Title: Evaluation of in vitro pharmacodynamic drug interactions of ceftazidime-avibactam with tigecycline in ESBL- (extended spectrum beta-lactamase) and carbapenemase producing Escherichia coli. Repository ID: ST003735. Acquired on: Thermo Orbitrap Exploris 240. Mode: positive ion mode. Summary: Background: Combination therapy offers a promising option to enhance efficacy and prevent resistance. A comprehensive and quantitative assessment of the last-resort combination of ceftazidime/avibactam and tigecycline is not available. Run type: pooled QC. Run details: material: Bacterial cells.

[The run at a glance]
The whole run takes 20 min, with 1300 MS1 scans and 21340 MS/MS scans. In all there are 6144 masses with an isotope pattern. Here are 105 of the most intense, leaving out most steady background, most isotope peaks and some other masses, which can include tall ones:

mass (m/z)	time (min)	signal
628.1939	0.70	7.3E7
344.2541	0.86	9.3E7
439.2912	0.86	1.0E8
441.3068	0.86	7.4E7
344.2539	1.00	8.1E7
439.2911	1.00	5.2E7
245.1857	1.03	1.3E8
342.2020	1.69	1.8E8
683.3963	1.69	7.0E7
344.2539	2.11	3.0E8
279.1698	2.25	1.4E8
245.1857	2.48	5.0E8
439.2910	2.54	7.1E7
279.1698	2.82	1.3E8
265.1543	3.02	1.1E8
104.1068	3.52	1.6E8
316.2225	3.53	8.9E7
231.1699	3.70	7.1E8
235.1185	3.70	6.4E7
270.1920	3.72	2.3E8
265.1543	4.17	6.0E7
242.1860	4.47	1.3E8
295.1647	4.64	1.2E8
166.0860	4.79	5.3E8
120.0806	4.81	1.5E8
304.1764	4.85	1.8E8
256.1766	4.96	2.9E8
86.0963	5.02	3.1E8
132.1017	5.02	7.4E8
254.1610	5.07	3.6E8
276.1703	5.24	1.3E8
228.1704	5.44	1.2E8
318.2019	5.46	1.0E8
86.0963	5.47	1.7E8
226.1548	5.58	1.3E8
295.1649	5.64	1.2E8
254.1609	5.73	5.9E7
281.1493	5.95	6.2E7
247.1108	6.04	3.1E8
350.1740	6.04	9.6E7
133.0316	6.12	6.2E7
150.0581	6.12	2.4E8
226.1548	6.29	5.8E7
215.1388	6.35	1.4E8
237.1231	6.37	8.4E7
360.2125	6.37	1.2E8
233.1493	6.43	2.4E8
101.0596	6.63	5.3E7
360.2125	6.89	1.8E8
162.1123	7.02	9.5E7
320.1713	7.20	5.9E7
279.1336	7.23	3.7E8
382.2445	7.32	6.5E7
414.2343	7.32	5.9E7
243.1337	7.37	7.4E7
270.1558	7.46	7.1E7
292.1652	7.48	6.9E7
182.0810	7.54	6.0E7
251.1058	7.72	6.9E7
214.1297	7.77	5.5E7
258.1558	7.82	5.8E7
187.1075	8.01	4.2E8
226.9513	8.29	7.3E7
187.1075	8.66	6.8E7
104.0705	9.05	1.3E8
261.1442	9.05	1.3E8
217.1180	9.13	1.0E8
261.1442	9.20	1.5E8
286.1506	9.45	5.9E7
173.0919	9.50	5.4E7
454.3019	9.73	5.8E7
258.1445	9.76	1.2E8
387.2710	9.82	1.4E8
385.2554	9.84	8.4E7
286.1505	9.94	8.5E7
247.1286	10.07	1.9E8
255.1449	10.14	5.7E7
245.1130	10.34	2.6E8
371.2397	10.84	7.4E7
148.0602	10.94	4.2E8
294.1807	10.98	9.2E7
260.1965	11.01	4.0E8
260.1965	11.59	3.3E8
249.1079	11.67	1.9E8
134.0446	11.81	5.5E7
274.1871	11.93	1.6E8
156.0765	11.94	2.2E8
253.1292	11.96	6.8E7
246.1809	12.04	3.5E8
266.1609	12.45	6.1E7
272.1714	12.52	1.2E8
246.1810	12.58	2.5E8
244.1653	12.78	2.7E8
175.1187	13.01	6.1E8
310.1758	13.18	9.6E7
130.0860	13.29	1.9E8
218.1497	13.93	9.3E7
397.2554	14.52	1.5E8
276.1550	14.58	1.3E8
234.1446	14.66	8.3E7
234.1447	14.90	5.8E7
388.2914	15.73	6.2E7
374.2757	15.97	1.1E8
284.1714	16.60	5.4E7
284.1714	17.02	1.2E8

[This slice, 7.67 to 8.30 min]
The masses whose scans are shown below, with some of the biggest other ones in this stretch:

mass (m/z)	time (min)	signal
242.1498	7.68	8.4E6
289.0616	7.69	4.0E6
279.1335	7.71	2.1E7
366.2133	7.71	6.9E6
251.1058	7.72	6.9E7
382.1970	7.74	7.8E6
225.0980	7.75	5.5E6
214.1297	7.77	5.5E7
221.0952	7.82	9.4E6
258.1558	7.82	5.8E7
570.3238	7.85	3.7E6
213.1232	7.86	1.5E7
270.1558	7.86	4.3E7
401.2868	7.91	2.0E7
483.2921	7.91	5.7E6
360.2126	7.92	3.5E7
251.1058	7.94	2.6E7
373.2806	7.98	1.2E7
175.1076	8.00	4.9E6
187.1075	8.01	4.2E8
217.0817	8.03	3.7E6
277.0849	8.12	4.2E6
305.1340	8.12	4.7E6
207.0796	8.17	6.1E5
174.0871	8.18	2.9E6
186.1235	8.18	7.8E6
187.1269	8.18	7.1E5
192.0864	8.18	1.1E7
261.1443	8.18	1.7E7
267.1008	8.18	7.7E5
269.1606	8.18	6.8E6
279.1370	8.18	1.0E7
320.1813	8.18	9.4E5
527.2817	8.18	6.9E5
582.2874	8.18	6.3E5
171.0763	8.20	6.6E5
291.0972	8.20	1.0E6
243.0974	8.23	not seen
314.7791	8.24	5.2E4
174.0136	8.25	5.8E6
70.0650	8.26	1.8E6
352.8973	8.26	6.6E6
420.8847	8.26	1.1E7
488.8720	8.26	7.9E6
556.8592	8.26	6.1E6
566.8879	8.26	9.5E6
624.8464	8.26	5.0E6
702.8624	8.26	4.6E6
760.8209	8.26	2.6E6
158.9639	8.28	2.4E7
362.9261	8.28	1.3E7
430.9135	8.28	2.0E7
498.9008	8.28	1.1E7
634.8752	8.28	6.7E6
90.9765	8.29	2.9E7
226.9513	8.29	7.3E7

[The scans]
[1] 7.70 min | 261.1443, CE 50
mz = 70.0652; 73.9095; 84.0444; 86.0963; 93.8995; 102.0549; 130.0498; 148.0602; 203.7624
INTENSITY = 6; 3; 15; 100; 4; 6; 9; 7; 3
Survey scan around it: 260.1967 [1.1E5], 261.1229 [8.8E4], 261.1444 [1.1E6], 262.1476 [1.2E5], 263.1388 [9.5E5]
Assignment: [M+H]+ of C11H20N2O5; probably Leu-Glu, CC(C)CC(N)C(=O)NC(CCC(=O)O)C(=O)O or a near isomer. Class: Carboxylic acids and derivatives.
Peaks:
148.0602 = C5H10NO4+
130.0498 = C5H8NO3+
102.0549 = C4H8NO2+
86.0963 = C5H12N+
84.0444 = C4H6NO+
70.0652 = C4H8N+

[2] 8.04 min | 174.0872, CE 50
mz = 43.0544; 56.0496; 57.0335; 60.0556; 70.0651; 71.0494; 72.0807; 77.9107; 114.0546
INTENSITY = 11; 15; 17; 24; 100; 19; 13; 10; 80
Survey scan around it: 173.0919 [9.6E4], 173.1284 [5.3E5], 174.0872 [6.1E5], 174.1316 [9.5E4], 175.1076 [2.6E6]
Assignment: [M+H]+ of C6H11N3O3; best candidate, uncertain: 2-oxoarginine, N=C(N)NCCCC(=O)C(=O)O. Class: Carboxylic acids and derivatives.
Possible structures for C6H11N3O3 [M+H]+ (probability):
2-oxoarginine, N=C(N)NCCCC(=O)C(=O)O (67%)
other (33%)
Peaks:
114.0546 = C5H8NO2+
72.0807 = C4H10N+
71.0494 = C4H7O+
70.0651 = C4H8N+
57.0335 = C3H5O+
56.0496 = C3H6N+
43.0544 = C3H7+

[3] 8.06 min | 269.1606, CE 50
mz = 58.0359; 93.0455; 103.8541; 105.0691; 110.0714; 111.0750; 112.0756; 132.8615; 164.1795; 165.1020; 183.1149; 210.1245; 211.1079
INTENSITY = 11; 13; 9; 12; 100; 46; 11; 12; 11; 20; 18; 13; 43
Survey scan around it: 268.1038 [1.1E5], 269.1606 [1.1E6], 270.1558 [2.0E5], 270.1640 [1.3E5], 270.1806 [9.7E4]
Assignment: Ion formula probably C12H21N4O3+. Class: Carboxylic acids and derivatives.
Peaks:
211.1079 = C10H15N2O3+
165.1020 = C9H13N2O+
110.0714 = C5H8N3+
105.0691 = C8H9+
93.0455 = C5H5N2+

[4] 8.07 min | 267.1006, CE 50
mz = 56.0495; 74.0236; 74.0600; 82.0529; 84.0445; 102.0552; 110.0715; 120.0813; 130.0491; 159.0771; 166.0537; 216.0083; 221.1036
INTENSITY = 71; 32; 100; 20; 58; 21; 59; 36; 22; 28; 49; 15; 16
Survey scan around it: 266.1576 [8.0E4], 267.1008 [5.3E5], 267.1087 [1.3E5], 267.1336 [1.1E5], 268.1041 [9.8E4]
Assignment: Ion C9H19N2O5S+, likely [M+H]+ of C9H18N2O5S; structure open. Class: Carboxylic acids and derivatives.
Peaks:
166.0537 = C5H12NO3S+
159.0771 = C6H11N2O3+
130.0491 = C5H8NO3+
120.0813 = C8H10N+
102.0552 = C4H8NO2+
84.0445 = C4H6NO+
74.0600 = C3H8NO+
74.0236 = C2H4NO2+
56.0495 = C3H6N+

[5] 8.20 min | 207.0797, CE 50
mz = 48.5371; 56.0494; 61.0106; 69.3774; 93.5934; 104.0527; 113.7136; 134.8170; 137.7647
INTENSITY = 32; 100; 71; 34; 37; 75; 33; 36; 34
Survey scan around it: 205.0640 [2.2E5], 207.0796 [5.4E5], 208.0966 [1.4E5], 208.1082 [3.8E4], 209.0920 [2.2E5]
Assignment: [M+H]+ of C7H14N2O3S; probably Methionylglycine, CSCCC(N)C(=O)NCC(=O)O or a near isomer. Class: Carboxylic acids and derivatives.
Peaks:
104.0527 = C4H10NS+
61.0106 = C2H5S+
56.0494 = C3H6N+

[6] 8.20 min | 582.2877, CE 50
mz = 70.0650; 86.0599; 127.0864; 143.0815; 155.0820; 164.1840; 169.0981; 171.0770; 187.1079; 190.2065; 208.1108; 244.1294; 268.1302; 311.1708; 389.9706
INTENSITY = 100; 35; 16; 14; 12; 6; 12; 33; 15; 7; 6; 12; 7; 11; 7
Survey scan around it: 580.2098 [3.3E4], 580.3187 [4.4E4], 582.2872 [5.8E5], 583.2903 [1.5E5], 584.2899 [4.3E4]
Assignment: Low-mass fragments fit 143.0815 C6H11N2O2+, 127.0864 C6H11N2O+, 86.0599 C4H8NO+, 70.0650 C4H8N+.

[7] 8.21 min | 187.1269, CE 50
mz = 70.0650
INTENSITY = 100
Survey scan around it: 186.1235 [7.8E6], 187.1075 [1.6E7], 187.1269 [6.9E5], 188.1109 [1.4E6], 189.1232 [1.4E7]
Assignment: Ion C8H16N3O2+, likely [M+H]+ of C8H15N3O2; structure open. The selected precursor is its M+1 isotope peak. The spectrum may be mixed.

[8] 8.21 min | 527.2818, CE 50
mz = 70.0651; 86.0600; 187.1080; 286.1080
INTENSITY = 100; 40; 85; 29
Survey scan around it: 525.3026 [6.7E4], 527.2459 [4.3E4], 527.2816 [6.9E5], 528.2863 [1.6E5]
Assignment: Ion formula probably C23H39N6O8+. A better scan would help confirm this.
Peaks:
187.1080 = C8H15N2O3+
86.0600 = C4H8NO+
70.0651 = C4H8N+

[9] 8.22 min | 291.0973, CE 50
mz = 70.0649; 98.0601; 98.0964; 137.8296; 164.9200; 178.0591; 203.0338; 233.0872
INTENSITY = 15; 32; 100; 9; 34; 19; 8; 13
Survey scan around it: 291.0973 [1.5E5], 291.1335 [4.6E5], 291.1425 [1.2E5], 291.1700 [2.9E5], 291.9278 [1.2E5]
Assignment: Ion formula C14H15N2O5+; adduct and structure open. A better scan would help confirm this. The spectrum may be mixed.

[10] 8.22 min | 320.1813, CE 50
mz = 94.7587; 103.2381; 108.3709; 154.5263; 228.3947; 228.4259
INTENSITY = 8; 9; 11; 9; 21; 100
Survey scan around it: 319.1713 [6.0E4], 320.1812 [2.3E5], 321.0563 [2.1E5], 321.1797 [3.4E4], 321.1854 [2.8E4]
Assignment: Ion formula probably C13H26N3O6+. A better scan would help confirm this. Much of the strong signal is not assigned to this ion.

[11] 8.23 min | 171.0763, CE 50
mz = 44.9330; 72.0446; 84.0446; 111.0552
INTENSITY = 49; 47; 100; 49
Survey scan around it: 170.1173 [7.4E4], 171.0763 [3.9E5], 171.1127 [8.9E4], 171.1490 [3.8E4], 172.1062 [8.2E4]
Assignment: Ion C7H11N2O3+, likely [M+H]+ of C7H10N2O3; structure open.
Possible structures for C7H10N2O3 [M+H]+ (probability):
3-(2-methyl-5-oxo-1,4-dihydroimidazol-4-yl)propanoic acid, CC1=NC(CCC(=O)O)C(=O)N1 (7%)
4-(dimethoxymethyl)-1H-pyrimidin-6-one, COC(OC)c1cc(=O)[nH]cn1 (4%)
other (89%)
Peaks:
111.0552 = C5H7N2O+
84.0446 = C4H6NO+
72.0446 = C3H6NO+

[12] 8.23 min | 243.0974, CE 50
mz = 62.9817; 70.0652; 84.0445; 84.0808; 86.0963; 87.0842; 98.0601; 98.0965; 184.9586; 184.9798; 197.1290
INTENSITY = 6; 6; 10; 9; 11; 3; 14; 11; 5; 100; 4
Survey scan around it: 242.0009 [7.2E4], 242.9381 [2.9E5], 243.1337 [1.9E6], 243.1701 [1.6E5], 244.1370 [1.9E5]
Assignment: Low-mass fragments fit 98.0965 C6H12N+, 98.0601 C5H8NO+, 86.0963 C5H12N+, 84.0808 C5H10N+, 84.0445 C4H6NO+, 70.0652 C4H8N+.

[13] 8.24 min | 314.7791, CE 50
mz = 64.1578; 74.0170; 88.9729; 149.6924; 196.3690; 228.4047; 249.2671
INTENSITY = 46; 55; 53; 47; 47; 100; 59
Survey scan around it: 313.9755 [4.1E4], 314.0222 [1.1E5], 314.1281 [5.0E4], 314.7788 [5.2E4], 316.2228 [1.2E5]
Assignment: Likely inorganic or metal-containing ion. A better scan would help confirm this.

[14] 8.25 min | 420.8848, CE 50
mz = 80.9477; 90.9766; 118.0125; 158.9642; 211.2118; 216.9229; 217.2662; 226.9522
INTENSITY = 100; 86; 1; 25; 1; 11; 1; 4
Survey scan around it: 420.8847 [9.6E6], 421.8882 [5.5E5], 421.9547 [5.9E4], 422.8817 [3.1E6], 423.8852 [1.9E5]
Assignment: Likely inorganic or metal-containing ion.

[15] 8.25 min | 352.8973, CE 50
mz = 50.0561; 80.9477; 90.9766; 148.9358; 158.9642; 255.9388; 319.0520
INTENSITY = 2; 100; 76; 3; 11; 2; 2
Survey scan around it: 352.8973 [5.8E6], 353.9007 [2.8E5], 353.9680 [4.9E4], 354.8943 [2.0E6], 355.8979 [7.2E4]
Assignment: Likely inorganic or metal-containing ion.

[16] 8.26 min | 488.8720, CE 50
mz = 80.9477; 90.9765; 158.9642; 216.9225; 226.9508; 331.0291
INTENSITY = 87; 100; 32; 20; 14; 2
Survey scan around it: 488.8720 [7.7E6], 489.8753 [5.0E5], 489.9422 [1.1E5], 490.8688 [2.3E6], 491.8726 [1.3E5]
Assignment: Likely inorganic or metal-containing ion.

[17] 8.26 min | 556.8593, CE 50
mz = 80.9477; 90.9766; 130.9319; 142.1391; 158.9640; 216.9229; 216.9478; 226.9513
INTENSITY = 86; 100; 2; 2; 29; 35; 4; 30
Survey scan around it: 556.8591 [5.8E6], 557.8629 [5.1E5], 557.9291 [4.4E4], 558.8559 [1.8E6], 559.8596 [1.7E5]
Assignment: Likely inorganic or metal-containing ion.

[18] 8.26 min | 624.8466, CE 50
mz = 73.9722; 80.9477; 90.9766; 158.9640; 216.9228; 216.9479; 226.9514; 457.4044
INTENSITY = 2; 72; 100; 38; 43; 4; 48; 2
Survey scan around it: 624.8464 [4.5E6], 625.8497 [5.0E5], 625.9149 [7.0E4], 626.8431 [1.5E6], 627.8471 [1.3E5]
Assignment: Likely inorganic or metal-containing ion.

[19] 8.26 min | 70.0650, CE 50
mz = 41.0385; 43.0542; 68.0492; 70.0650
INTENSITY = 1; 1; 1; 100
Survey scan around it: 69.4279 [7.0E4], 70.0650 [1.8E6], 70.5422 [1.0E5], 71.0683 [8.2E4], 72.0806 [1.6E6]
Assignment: Ion formula C4H8N+; adduct and structure open. Possibly formed in the source.
Peaks:
70.0650 = C4H8N+ precursor
43.0542 = C3H7+
41.0385 = C3H5+

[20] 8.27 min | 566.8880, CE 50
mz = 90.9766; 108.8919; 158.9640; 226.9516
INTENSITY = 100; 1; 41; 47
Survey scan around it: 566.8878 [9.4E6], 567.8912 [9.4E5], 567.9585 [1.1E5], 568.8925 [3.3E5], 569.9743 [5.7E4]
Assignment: Likely salt cluster ion.

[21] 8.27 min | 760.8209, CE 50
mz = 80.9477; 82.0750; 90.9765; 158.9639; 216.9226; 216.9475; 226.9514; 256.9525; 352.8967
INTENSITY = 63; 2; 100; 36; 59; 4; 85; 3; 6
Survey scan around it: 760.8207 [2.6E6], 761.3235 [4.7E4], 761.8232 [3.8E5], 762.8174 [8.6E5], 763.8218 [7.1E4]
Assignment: Likely salt cluster ion: C10H10O20ClNa12+.

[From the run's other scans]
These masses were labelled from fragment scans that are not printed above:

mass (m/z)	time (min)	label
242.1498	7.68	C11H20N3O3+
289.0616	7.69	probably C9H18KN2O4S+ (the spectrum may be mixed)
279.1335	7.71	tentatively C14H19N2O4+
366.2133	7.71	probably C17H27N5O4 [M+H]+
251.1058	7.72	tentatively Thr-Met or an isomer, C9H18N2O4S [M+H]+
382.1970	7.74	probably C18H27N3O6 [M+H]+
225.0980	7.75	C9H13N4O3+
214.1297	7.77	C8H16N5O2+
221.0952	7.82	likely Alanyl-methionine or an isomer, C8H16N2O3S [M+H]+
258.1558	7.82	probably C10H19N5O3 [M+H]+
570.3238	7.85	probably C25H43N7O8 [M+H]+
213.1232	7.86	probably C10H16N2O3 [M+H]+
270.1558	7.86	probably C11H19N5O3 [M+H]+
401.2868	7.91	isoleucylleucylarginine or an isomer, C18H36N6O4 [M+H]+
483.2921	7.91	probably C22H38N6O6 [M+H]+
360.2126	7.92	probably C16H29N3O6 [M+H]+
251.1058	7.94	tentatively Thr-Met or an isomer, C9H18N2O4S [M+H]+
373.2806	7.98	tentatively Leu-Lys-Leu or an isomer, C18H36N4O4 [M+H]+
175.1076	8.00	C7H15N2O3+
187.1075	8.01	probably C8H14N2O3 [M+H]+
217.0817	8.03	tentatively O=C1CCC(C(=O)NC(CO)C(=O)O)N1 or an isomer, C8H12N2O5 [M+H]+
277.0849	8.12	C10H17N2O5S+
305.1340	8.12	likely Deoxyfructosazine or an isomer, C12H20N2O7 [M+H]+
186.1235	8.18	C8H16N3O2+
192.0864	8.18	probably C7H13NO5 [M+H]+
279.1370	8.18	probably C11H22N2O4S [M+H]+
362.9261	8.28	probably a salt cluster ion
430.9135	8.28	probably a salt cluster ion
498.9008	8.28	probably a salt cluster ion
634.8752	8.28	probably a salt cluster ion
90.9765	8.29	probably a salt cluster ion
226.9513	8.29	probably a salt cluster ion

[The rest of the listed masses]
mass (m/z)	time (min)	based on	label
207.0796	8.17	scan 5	likely Methionylglycine or an isomer, C7H14N2O3S [M+H]+
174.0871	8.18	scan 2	tentatively 2-oxoarginine, C6H11N3O3 [M+H]+
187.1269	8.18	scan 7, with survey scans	probably an isotope peak of 186.1235
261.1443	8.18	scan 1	likely Leu-Glu or an isomer, C11H20N2O5 [M+H]+
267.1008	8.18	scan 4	probably C9H18N2O5S [M+H]+
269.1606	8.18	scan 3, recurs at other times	tentatively C12H21N4O3+ (perhaps background, or a peak's tail)
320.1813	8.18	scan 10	tentatively C13H26N3O6+ (the spectrum may be mixed)
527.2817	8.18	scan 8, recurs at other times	tentatively C23H39N6O8+ (perhaps background, or a peak's tail)
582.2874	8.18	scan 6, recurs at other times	unknown (perhaps background, or a peak's tail)
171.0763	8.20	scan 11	probably C7H10N2O3 [M+H]+
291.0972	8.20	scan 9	probably C14H15N2O5+ (the spectrum may be mixed)
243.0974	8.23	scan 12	unknown
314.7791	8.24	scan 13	probably an inorganic or metal-containing ion
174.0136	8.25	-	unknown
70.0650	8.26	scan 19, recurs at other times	C4H8N+ (perhaps background, or a peak's tail)
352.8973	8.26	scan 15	probably an inorganic or metal-containing ion
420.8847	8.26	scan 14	probably an inorganic or metal-containing ion
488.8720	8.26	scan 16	probably an inorganic or metal-containing ion
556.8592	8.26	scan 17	probably an inorganic or metal-containing ion
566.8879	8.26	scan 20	probably a salt cluster ion
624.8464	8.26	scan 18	probably an inorganic or metal-containing ion
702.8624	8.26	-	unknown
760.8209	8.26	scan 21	probably a salt cluster ion
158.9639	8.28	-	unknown